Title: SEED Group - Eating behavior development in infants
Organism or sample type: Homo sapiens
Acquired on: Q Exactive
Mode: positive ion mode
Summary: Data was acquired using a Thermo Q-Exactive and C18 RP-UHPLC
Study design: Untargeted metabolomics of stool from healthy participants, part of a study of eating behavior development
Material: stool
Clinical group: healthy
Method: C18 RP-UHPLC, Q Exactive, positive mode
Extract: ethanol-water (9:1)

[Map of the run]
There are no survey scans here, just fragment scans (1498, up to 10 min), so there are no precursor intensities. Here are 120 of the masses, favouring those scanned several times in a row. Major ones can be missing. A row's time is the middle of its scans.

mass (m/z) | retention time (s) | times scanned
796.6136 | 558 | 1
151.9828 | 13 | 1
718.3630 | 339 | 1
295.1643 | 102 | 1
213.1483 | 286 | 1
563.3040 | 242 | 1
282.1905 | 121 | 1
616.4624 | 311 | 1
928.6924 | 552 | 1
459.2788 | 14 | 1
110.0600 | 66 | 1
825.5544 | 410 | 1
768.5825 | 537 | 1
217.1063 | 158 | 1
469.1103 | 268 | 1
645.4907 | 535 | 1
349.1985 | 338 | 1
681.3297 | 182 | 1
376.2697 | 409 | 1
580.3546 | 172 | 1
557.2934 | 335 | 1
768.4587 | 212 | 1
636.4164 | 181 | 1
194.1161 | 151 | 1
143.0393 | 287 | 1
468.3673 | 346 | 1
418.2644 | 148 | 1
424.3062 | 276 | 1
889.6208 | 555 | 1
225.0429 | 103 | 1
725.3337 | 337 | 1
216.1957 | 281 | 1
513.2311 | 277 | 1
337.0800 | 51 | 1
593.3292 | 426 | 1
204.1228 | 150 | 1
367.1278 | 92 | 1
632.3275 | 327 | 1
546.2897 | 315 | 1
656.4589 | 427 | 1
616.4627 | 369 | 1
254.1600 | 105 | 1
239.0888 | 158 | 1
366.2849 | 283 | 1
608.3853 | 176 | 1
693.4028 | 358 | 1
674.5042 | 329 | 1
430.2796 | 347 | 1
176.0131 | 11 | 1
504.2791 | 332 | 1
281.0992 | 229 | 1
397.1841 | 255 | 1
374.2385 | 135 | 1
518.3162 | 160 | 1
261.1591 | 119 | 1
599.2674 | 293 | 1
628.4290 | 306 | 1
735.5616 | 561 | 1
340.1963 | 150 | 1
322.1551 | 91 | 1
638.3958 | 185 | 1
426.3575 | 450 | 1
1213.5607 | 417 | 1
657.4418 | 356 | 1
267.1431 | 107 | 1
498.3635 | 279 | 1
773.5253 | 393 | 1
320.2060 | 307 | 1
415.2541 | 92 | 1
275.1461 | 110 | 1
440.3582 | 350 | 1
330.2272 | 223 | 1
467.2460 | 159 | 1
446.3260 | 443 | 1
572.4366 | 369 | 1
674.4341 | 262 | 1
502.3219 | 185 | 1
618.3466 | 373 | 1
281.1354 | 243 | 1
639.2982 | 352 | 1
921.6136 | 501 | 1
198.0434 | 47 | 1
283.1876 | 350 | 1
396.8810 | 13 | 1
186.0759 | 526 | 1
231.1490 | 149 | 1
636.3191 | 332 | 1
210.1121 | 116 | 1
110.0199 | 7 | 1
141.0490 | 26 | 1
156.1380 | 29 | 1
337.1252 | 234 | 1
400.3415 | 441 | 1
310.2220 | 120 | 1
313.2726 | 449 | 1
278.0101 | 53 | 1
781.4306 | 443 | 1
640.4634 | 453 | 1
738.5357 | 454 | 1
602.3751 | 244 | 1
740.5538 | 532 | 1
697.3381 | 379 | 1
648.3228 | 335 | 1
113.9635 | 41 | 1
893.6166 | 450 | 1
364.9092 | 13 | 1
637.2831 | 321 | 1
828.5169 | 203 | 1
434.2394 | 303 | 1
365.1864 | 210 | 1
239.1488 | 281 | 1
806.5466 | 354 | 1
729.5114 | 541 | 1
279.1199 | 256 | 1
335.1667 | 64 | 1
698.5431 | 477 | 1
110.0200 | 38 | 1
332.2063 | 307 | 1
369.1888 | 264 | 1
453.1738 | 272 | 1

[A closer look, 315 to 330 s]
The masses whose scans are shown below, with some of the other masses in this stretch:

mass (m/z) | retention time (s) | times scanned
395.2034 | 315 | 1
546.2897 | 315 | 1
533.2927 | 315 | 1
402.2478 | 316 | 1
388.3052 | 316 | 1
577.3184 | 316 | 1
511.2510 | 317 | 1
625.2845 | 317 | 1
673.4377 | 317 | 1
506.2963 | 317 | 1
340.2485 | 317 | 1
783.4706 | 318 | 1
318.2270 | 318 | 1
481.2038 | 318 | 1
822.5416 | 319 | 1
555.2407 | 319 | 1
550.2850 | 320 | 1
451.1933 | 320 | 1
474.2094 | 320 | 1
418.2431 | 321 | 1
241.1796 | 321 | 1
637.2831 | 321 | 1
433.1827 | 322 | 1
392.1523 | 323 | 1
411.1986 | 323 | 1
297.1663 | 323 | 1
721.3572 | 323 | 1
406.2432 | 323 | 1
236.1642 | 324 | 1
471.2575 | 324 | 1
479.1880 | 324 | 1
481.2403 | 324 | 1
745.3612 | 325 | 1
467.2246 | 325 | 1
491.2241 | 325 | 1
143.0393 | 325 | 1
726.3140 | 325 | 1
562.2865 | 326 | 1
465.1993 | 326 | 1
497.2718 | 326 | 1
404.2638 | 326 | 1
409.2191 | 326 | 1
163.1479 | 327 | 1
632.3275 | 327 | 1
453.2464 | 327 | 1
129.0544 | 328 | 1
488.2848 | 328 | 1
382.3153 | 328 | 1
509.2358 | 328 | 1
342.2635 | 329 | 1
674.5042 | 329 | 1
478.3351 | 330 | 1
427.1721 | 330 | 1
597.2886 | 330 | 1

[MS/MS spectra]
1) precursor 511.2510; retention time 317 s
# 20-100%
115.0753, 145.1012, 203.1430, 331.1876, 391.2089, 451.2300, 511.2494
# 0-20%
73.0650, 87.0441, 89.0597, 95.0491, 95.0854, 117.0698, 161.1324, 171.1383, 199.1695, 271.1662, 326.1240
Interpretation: Tentatively (4,6,8,10-tetraacetyloxy-7-propylundecan-2-yl) acetate, CCCC(C(CC(C)OC(C)=O)OC(C)=O)C(CC(CC(C)OC(C)=O)OC(C)=O)OC(C)=O or a related isomer (C24H40O10, [M+Na]+). Estimated probability 0.50.
Possible structures for C24H40O10 [M+Na]+ (probability):
  (4,6,8,10-tetraacetyloxy-7-propylundecan-2-yl) acetate, CCCC(C(CC(C)OC(C)=O)OC(C)=O)C(CC(CC(C)OC(C)=O)OC(C)=O)OC(C)=O 0.11
  not listed 0.89
Assigned peaks:
  m/z 511.2494 precursor
  m/z 451.2300 C22H36NaO8+
  m/z 391.2089 C20H32NaO6+
  m/z 331.1876 C18H28NaO4+
  m/z 271.1662 C16H24NaO2+
  m/z 203.1430 C14H19O+
  m/z 199.1695 C12H23O2+
  m/z 171.1383 C10H19O2+
  m/z 161.1324 C12H17+
  m/z 145.1012 C11H13+
  m/z 117.0698 C9H9+
  m/z 115.0753 C6H11O2+
  m/z 95.0854 C7H11+
  m/z 95.0491 C6H7O+
  m/z 89.0597 C4H9O2+
  m/z 87.0441 C4H7O2+
  m/z 73.0650 C4H9O+

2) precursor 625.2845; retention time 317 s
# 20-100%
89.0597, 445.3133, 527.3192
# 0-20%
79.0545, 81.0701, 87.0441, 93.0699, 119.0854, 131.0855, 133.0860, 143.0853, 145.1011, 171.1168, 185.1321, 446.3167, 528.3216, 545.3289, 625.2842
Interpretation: Likely formula C26H50O13S ([M+Na]+, ion C26H50NaO13S+). Another ion of the same compound would help confirm this. Estimated probability 0.84.
Assigned peaks:
  m/z 625.2842 precursor
  m/z 545.3289 C26H50NaO10+
  m/z 527.3192 C26H48NaO9+
  m/z 445.3133 C22H46NaO7+
  m/z 185.1321 C14H17+
  m/z 171.1168 C13H15+
  m/z 145.1011 C11H13+
  m/z 143.0853 C11H11+
  m/z 131.0855 C10H11+
  m/z 119.0854 C9H11+
  m/z 93.0699 C7H9+
  m/z 89.0597 C4H9O2+
  m/z 87.0441 C4H7O2+
  m/z 81.0701 C6H9+
  m/z 79.0545 C6H7+

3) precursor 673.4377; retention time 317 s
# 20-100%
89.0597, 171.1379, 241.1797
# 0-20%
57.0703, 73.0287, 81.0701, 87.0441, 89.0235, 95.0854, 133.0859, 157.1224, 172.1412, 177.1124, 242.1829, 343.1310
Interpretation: Tentative composition C32H65O14+. Estimated probability 0.78.
Assigned peaks:
  m/z 241.1797 C14H25O3+
  m/z 177.1124 C8H17O4+
  m/z 171.1379 C10H19O2+
  m/z 157.1224 C9H17O2+
  m/z 95.0854 C7H11+
  m/z 89.0597 C4H9O2+
  m/z 87.0441 C4H7O2+
  m/z 81.0701 C6H9+
  m/z 73.0287 C3H5O2+
  m/z 57.0703 C4H9+

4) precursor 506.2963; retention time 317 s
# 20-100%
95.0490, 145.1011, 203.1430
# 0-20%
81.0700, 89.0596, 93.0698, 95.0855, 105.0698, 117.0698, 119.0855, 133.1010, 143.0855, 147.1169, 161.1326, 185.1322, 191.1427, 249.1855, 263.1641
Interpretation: Elutes with scan 1, and together they fit one molecule, C24H40O10, as [M+Na]+ there and [M+NH4]+ here. So this ion is probably C24H44NO10+.
Assigned peaks:
  m/z 263.1641 C16H23O3+
  m/z 249.1855 C16H25O2+
  m/z 203.1430 C14H19O+
  m/z 191.1427 C13H19O+
  m/z 185.1322 C14H17+
  m/z 161.1326 C12H17+
  m/z 147.1169 C11H15+
  m/z 145.1011 C11H13+
  m/z 143.0855 C11H11+
  m/z 119.0855 C9H11+
  m/z 117.0698 C9H9+
  m/z 105.0698 C8H9+
  m/z 95.0855 C7H11+
  m/z 95.0490 C6H7O+
  m/z 93.0698 C7H9+
  m/z 89.0596 C4H9O2+
  m/z 81.0700 C6H9+

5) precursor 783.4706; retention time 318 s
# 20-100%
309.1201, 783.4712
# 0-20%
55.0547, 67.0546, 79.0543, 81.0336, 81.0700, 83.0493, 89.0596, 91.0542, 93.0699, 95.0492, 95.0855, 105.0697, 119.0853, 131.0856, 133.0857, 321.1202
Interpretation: Ion formula C36H72NaO16+; adduct and structure open. Estimated probability 0.92. Class: Fatty Acyls. Another ion of the same compound would help confirm this.
Assigned peaks:
  m/z 783.4712 precursor
  m/z 131.0856 C10H11+
  m/z 119.0853 C9H11+
  m/z 105.0697 C8H9+
  m/z 95.0855 C7H11+
  m/z 95.0492 C6H7O+
  m/z 93.0699 C7H9+
  m/z 91.0542 C7H7+
  m/z 89.0596 C4H9O2+
  m/z 83.0493 C5H7O+
  m/z 81.0700 C6H9+
  m/z 81.0336 C5H5O+
  m/z 79.0543 C6H7+
  m/z 67.0546 C5H7+
  m/z 55.0547 C4H7+

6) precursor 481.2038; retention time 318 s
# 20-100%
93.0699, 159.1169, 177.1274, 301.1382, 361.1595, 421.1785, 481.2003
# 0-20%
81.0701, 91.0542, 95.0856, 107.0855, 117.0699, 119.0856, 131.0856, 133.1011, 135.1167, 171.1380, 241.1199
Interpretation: Fragments with one fitting formula: 171.1380 C10H19O2+, 159.1169 C12H15+, 135.1167 C10H15+, 131.0856 C10H11+, 119.0856 C9H11+, 117.0699 C9H9+, 107.0855 C8H11+, 95.0856 C7H11+, 93.0699 C7H9+, 91.0542 C7H7+, 81.0701 C6H9+. Possible markers: 91.0542 (benzyl or tropylium). Formula: undetermined. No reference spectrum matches.

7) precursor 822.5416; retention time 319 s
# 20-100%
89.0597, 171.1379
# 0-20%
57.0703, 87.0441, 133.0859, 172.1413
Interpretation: Likely CCCCCCCC(=O)OCCOCCOCCOCCOCCOCCOCCOCCOCCOCCOCCOCCOCCOCCOCCO (C38H76O17, [M+NH4]+). Estimated probability 0.73.
Possible structures for C38H76O17 [M+NH4]+ (probability):
  CCCCCCCC(=O)OCCOCCOCCOCCOCCOCCOCCOCCOCCOCCOCCOCCOCCOCCOCCO 0.73
  CCCCC(CC)C(=O)OCCOCCOCCOCCOCCOCCOCCOCCOCCOCCOCCOCCOCCOCCOCCO 0.04
  not listed 0.23
Assigned peaks:
  m/z 171.1379 C10H19O2+
  m/z 89.0597 C4H9O2+

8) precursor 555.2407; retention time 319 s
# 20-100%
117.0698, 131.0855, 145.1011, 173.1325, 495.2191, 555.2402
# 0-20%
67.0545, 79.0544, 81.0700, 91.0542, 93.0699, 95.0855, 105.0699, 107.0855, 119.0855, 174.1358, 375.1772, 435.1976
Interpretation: Likely formula C25H40O12 ([M+Na]+, ion C25H40NaO12+). Another ion of the same compound would help confirm this. Estimated probability 0.72.
Assigned peaks:
  m/z 555.2402 precursor
  m/z 495.2191 C23H36NaO10+
  m/z 435.1976 C21H32NaO8+
  m/z 375.1772 C19H28NaO6+
  m/z 173.1325 C13H17+
  m/z 145.1011 C11H13+
  m/z 131.0855 C10H11+
  m/z 119.0855 C9H11+
  m/z 117.0698 C9H9+
  m/z 107.0855 C8H11+
  m/z 105.0699 C8H9+
  m/z 95.0855 C7H11+
  m/z 93.0699 C7H9+
  m/z 91.0542 C7H7+
  m/z 81.0700 C6H9+
  m/z 79.0544 C6H7+
  m/z 67.0545 C5H7+

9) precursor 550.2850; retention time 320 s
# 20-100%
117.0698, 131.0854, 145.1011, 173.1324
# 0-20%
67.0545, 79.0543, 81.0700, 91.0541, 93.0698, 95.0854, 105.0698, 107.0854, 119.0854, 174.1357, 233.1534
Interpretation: Elutes with scan 8, and together they fit one molecule, C25H40O12, as [M+Na]+ there and [M+NH4]+ here. So this ion is probably C25H44NO12+.
Assigned peaks:
  m/z 233.1534 C15H21O2+
  m/z 173.1324 C13H17+
  m/z 145.1011 C11H13+
  m/z 131.0854 C10H11+
  m/z 119.0854 C9H11+
  m/z 117.0698 C9H9+
  m/z 107.0854 C8H11+
  m/z 105.0698 C8H9+
  m/z 95.0854 C7H11+
  m/z 93.0698 C7H9+
  m/z 91.0541 C7H7+
  m/z 81.0700 C6H9+
  m/z 79.0543 C6H7+
  m/z 67.0545 C5H7+

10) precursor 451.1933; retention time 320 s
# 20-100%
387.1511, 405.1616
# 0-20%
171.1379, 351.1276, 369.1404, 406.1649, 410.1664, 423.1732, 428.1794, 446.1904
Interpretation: Tentative composition C21H32NaO9+. Another ion of the same compound would help confirm this. Some main peaks are unassigned, so the spectrum may be mixed.

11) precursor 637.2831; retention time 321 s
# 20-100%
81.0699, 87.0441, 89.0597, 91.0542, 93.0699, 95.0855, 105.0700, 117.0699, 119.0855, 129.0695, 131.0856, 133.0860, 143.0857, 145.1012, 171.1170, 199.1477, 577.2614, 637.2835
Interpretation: Precursor loses C2H4O2 to 577.2614. Fragments with one fitting formula: 171.1170 C13H15+, 145.1012 C11H13+, 143.0857 C11H11+, 131.0856 C10H11+, 129.0695 C10H9+, 119.0855 C9H11+, 117.0699 C9H9+, 105.0700 C8H9+, 95.0855 C7H11+, 93.0699 C7H9+, 91.0542 C7H7+, 89.0597 C4H9O2+, 87.0441 C4H7O2+, 81.0699 C6H9+. Possible markers: 91.0542 (benzyl or tropylium), 89.0597 (polyethylene glycol unit). Formula candidates: C32H45O13+ 0.40; C25H50O16P+ 0.14. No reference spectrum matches.

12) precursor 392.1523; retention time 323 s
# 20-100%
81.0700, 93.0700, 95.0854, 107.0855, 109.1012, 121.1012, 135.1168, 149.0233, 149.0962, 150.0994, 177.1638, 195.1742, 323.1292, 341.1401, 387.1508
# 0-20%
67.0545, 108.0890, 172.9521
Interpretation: Formula candidates: C20H26NO5S+ 0.70. Assuming C20H26NO5S+: assigned ions: 323.1292 C20H19O4+, 177.1638 C13H21+, 149.0962 C10H13O+, 149.0233 C8H5O3+, 135.1168 C10H15+, 121.1012 C9H13+, 109.1012 C8H13+, 107.0855 C8H11+, 95.0854 C7H11+, 93.0700 C7H9+, 81.0700 C6H9+, 67.0545 C5H7+. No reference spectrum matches.

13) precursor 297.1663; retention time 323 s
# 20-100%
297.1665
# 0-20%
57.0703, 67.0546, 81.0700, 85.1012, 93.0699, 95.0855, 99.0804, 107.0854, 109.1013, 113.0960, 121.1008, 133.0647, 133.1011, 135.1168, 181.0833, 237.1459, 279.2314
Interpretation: Ion formula C14H26NaO5+; adduct and structure open. Another ion of the same compound would help confirm this. Estimated probability 0.93.
Assigned peaks:
  m/z 297.1665 precursor
  m/z 237.1459 C12H22NaO3+
  m/z 181.0833 C8H14NaO3+
  m/z 135.1168 C10H15+
  m/z 133.0647 C9H9O+
  m/z 121.1008 C9H13+
  m/z 113.0960 C7H13O+
  m/z 109.1013 C8H13+
  m/z 107.0854 C8H11+
  m/z 99.0804 C6H11O+
  m/z 95.0855 C7H11+
  m/z 93.0699 C7H9+
  m/z 85.1012 C6H13+
  m/z 81.0700 C6H9+
  m/z 67.0546 C5H7+
  m/z 57.0703 C4H9+

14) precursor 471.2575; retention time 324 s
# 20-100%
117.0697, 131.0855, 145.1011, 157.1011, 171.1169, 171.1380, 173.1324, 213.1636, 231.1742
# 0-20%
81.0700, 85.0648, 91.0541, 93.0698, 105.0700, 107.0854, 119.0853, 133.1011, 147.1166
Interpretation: Tentative composition C24H39O9+. Estimated probability 0.62.
Assigned peaks:
  m/z 231.1742 C16H23O+
  m/z 213.1636 C16H21+
  m/z 173.1324 C13H17+
  m/z 171.1380 C10H19O2+
  m/z 171.1169 C13H15+
  m/z 157.1011 C12H13+
  m/z 147.1166 C11H15+
  m/z 145.1011 C11H13+
  m/z 131.0855 C10H11+
  m/z 119.0853 C9H11+
  m/z 117.0697 C9H9+
  m/z 107.0854 C8H11+
  m/z 105.0700 C8H9+
  m/z 93.0698 C7H9+
  m/z 91.0541 C7H7+
  m/z 85.0648 C5H9O+
  m/z 81.0700 C6H9+

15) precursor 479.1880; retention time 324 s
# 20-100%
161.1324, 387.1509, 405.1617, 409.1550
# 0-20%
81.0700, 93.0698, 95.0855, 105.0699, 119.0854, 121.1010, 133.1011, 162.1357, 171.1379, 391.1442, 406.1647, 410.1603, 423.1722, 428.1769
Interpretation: Fragments with one fitting formula: 171.1379 C10H19O2+, 161.1324 C12H17+, 119.0854 C9H11+, 105.0699 C8H9+, 81.0700 C6H9+. Formula: undetermined. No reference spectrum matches.

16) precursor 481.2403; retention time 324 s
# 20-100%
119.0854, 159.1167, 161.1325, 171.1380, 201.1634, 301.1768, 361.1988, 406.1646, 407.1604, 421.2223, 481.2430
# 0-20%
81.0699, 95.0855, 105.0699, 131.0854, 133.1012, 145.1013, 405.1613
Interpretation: Tentative composition C23H38NaO9+. Estimated probability 0.59.
Assigned peaks:
  m/z 481.2430 precursor
  m/z 421.2223 C23H33O7+
  m/z 361.1988 C19H30NaO5+
  m/z 301.1768 C17H26NaO3+
  m/z 201.1634 C15H21+
  m/z 171.1380 C10H19O2+
  m/z 161.1325 C12H17+
  m/z 159.1167 C12H15+
  m/z 145.1013 C11H13+
  m/z 131.0854 C10H11+
  m/z 119.0854 C9H11+
  m/z 105.0699 C8H9+
  m/z 95.0855 C7H11+
  m/z 81.0699 C6H9+

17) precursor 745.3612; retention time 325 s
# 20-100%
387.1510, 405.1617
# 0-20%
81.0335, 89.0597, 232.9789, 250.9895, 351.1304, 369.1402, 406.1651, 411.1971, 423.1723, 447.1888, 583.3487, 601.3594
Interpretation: Tentative composition C36H57O16+. A better scan would help confirm this. Estimated probability 0.83.
Assigned peaks:
  m/z 601.3594 C31H53O11+
  m/z 583.3487 C31H51O10+
  m/z 423.1723 C14H31O14+
  m/z 405.1617 C14H29O13+
  m/z 387.1510 C14H27O12+
  m/z 89.0597 C4H9O2+

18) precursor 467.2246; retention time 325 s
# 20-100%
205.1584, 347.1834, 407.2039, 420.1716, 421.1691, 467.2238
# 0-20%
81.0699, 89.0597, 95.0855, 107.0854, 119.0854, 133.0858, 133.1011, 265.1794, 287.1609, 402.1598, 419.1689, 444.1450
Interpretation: Likely formula C22H36O9 ([M+Na]+, ion C22H36NaO9+). Estimated probability 0.85.
Assigned peaks:
  m/z 467.2238 precursor
  m/z 407.2039 C20H32NaO7+
  m/z 347.1834 C18H28NaO5+
  m/z 287.1609 C16H24NaO3+
  m/z 265.1794 C16H25O3+
  m/z 205.1584 C14H21O+
  m/z 119.0854 C9H11+
  m/z 107.0854 C8H11+
  m/z 95.0855 C7H11+
  m/z 89.0597 C4H9O2+
  m/z 81.0699 C6H9+

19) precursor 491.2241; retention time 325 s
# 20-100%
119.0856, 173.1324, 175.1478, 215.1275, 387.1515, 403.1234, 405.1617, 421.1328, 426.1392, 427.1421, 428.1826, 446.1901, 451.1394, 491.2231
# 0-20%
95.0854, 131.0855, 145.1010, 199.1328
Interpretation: Likely formula C24H36O9 ([M+Na]+, ion C24H36NaO9+). Estimated probability 0.91.
Assigned peaks:
  m/z 491.2231 precursor
  m/z 446.1901 C22H31NaO8+•
  m/z 215.1275 C11H19O4+
  m/z 199.1328 C11H19O3+
  m/z 175.1478 C13H19+
  m/z 173.1324 C13H17+
  m/z 145.1010 C11H13+
  m/z 131.0855 C10H11+
  m/z 119.0856 C9H11+
  m/z 95.0854 C7H11+

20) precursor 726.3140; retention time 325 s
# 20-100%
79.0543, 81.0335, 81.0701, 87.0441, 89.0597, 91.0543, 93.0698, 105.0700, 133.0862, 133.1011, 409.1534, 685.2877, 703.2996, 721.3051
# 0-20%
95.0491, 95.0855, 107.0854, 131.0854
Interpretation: Fragments with one fitting formula: 131.0854 C10H11+, 107.0854 C8H11+, 105.0700 C8H9+, 95.0855 C7H11+, 95.0491 C6H7O+, 93.0698 C7H9+, 91.0543 C7H7+, 89.0597 C4H9O2+, 87.0441 C4H7O2+, 81.0701 C6H9+, 81.0335 C5H5O+, 79.0543 C6H7+. Possible markers: 91.0543 (benzyl or tropylium), 89.0597 (polyethylene glycol unit). Formula: undetermined. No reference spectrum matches.

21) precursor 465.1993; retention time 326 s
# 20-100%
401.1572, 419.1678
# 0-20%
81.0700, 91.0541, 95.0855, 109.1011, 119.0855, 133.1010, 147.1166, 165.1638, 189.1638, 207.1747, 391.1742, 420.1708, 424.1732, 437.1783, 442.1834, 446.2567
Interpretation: Fragments with one fitting formula: 165.1638 C12H21+, 109.1011 C8H13+, 95.0855 C7H11+. Formula: undetermined. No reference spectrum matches.

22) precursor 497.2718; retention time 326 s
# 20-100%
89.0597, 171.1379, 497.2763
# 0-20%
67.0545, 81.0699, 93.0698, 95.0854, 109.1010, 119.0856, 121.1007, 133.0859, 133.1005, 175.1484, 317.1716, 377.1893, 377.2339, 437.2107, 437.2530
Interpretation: Precursor loses C2H4O2 to 437.2530. Fragments with one fitting formula: 171.1379 C10H19O2+, 121.1007 C9H13+, 119.0856 C9H11+, 109.1010 C8H13+, 95.0854 C7H11+, 93.0698 C7H9+, 89.0597 C4H9O2+, 81.0699 C6H9+, 67.0545 C5H7+. Possible markers: 89.0597 (polyethylene glycol unit). Formula: undetermined. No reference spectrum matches.

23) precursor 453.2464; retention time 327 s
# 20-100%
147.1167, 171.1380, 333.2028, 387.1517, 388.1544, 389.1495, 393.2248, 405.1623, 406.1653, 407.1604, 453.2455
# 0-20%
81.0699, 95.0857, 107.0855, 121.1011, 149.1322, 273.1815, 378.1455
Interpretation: Precursor loses C2H4O2 to 393.2248. Fragments with one fitting formula: 171.1380 C10H19O2+, 149.1322 C11H17+, 147.1167 C11H15+, 121.1011 C9H13+, 107.0855 C8H11+, 95.0857 C7H11+, 81.0699 C6H9+. Formula: undetermined. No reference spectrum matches.

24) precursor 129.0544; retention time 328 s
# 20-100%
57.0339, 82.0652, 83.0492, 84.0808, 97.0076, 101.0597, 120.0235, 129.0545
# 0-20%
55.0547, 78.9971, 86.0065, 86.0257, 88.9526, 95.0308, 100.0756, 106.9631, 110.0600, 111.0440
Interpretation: Precursor loses H2O to 111.0440, CO to 101.0597, CH2O2 to 83.0492, C2H2O3 to 55.0547. Fragments with one fitting formula: 111.0440 C6H7O2+, 101.0597 C5H9O2+, 83.0492 C5H7O+, 57.0339 C3H5O+, 55.0547 C4H7+. Formula: undetermined. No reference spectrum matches.

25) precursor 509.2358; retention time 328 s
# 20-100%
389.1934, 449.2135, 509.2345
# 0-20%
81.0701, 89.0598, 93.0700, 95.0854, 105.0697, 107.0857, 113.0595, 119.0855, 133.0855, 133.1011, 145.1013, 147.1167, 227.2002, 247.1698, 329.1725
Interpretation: Likely formula C24H38O10 ([M+Na]+, ion C24H38NaO10+). Estimated probability 0.90.
Assigned peaks:
  m/z 509.2345 precursor
  m/z 449.2135 C22H34NaO8+
  m/z 389.1934 C20H30NaO6+
  m/z 329.1725 C18H26NaO4+
  m/z 247.1698 C16H23O2+
  m/z 227.2002 C14H27O2+
  m/z 147.1167 C11H15+
  m/z 145.1013 C11H13+
  m/z 119.0855 C9H11+
  m/z 113.0595 C6H9O2+
  m/z 107.0857 C8H11+
  m/z 105.0697 C8H9+
  m/z 95.0854 C7H11+
  m/z 93.0700 C7H9+
  m/z 89.0598 C4H9O2+
  m/z 81.0701 C6H9+

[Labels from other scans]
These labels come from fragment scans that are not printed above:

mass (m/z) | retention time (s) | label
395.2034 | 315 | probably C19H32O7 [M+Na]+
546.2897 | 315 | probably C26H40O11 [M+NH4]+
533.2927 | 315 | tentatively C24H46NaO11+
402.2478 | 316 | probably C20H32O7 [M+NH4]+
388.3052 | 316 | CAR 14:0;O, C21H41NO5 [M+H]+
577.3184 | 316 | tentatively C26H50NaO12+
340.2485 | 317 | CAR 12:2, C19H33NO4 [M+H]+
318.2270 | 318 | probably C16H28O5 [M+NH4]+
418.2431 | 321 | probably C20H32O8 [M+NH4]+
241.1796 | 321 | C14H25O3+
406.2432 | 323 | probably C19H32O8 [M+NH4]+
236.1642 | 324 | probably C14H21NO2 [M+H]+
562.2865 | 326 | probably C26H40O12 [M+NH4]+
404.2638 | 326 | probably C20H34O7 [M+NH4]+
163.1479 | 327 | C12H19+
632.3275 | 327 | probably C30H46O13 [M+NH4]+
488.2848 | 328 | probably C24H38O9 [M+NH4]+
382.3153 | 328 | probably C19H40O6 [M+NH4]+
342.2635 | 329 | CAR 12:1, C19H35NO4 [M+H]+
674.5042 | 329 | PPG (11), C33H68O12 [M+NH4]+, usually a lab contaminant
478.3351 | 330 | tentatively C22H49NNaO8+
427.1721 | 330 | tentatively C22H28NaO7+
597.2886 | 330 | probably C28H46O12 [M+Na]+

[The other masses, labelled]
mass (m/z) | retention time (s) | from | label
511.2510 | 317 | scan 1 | tentatively (4,6,8,10-tetraacetyloxy-7-propylundecan-2-yl) acetate or an isomer, C24H40O10 [M+Na]+
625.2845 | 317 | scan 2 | probably C26H50O13S [M+Na]+
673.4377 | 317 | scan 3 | tentatively C32H65O14+
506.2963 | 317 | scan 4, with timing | probably [M+NH4]+ of the molecule that gives 511.2510 (C24H40O10)
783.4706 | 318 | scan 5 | probably C36H72NaO16+
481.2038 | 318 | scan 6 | unknown
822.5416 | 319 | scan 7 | likely CCCCCCCC(=O)OCCOCCOCCOCCOCCOCCOCCOCCOCCOCCOCCOCCOCCOCCOCCO, C38H76O17 [M+NH4]+, usually a lab contaminant
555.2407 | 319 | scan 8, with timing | probably [M+Na]+ of the molecule that gives 550.2850 (C25H40O12)
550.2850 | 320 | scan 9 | probably C25H40O12 [M+NH4]+
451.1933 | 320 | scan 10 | tentatively C21H32NaO9+ (the spectrum may be mixed)
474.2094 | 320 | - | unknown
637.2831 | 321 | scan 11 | unknown
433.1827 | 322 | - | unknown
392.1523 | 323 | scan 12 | unknown
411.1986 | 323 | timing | probably [M+Na]+ of the molecule that gives 406.2432 (C19H32O8)
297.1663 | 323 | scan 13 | probably C14H26NaO5+
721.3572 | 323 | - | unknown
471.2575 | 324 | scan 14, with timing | probably [M+H]+ of the molecule that gives 488.2848 (C24H38O9)
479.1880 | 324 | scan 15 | unknown
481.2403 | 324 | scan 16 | tentatively C23H38NaO9+
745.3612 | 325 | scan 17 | tentatively C36H57O16+
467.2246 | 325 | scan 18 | probably C22H36O9 [M+Na]+
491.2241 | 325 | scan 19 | probably C24H36O9 [M+Na]+
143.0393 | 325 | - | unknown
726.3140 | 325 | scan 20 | unknown
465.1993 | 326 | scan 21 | unknown
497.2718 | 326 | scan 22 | unknown
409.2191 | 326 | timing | probably [M+Na]+ of the molecule that gives 404.2638 (C20H34O7)
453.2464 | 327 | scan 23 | unknown
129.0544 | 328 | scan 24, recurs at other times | unknown (perhaps background, or a peak's tail)
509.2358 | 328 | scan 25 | probably C24H38O10 [M+Na]+

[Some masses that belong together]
- At 317 s, 2 masses probably come from one molecule, tentatively (4,6,8,10-tetraacetyloxy-7-propylundecan-2-yl) acetate or an isomer (C24H40O10): 511.2510 [M+Na]+ and 506.2963 [M+NH4]+.
- At 320 s, 2 masses probably come from one molecule, C25H40O12: 550.2850 [M+NH4]+ and 555.2407 [M+Na]+.
- At 323 s, 2 masses probably come from one molecule, C19H32O8: 406.2432 [M+NH4]+ and 411.1986 [M+Na]+.
- At 326 s, 2 masses probably come from one molecule, C20H34O7: 404.2638 [M+NH4]+ and 409.2191 [M+Na]+.
- At 328 s, 2 masses probably come from one molecule, C24H38O9: 488.2848 [M+NH4]+ and 471.2575 [M+H]+.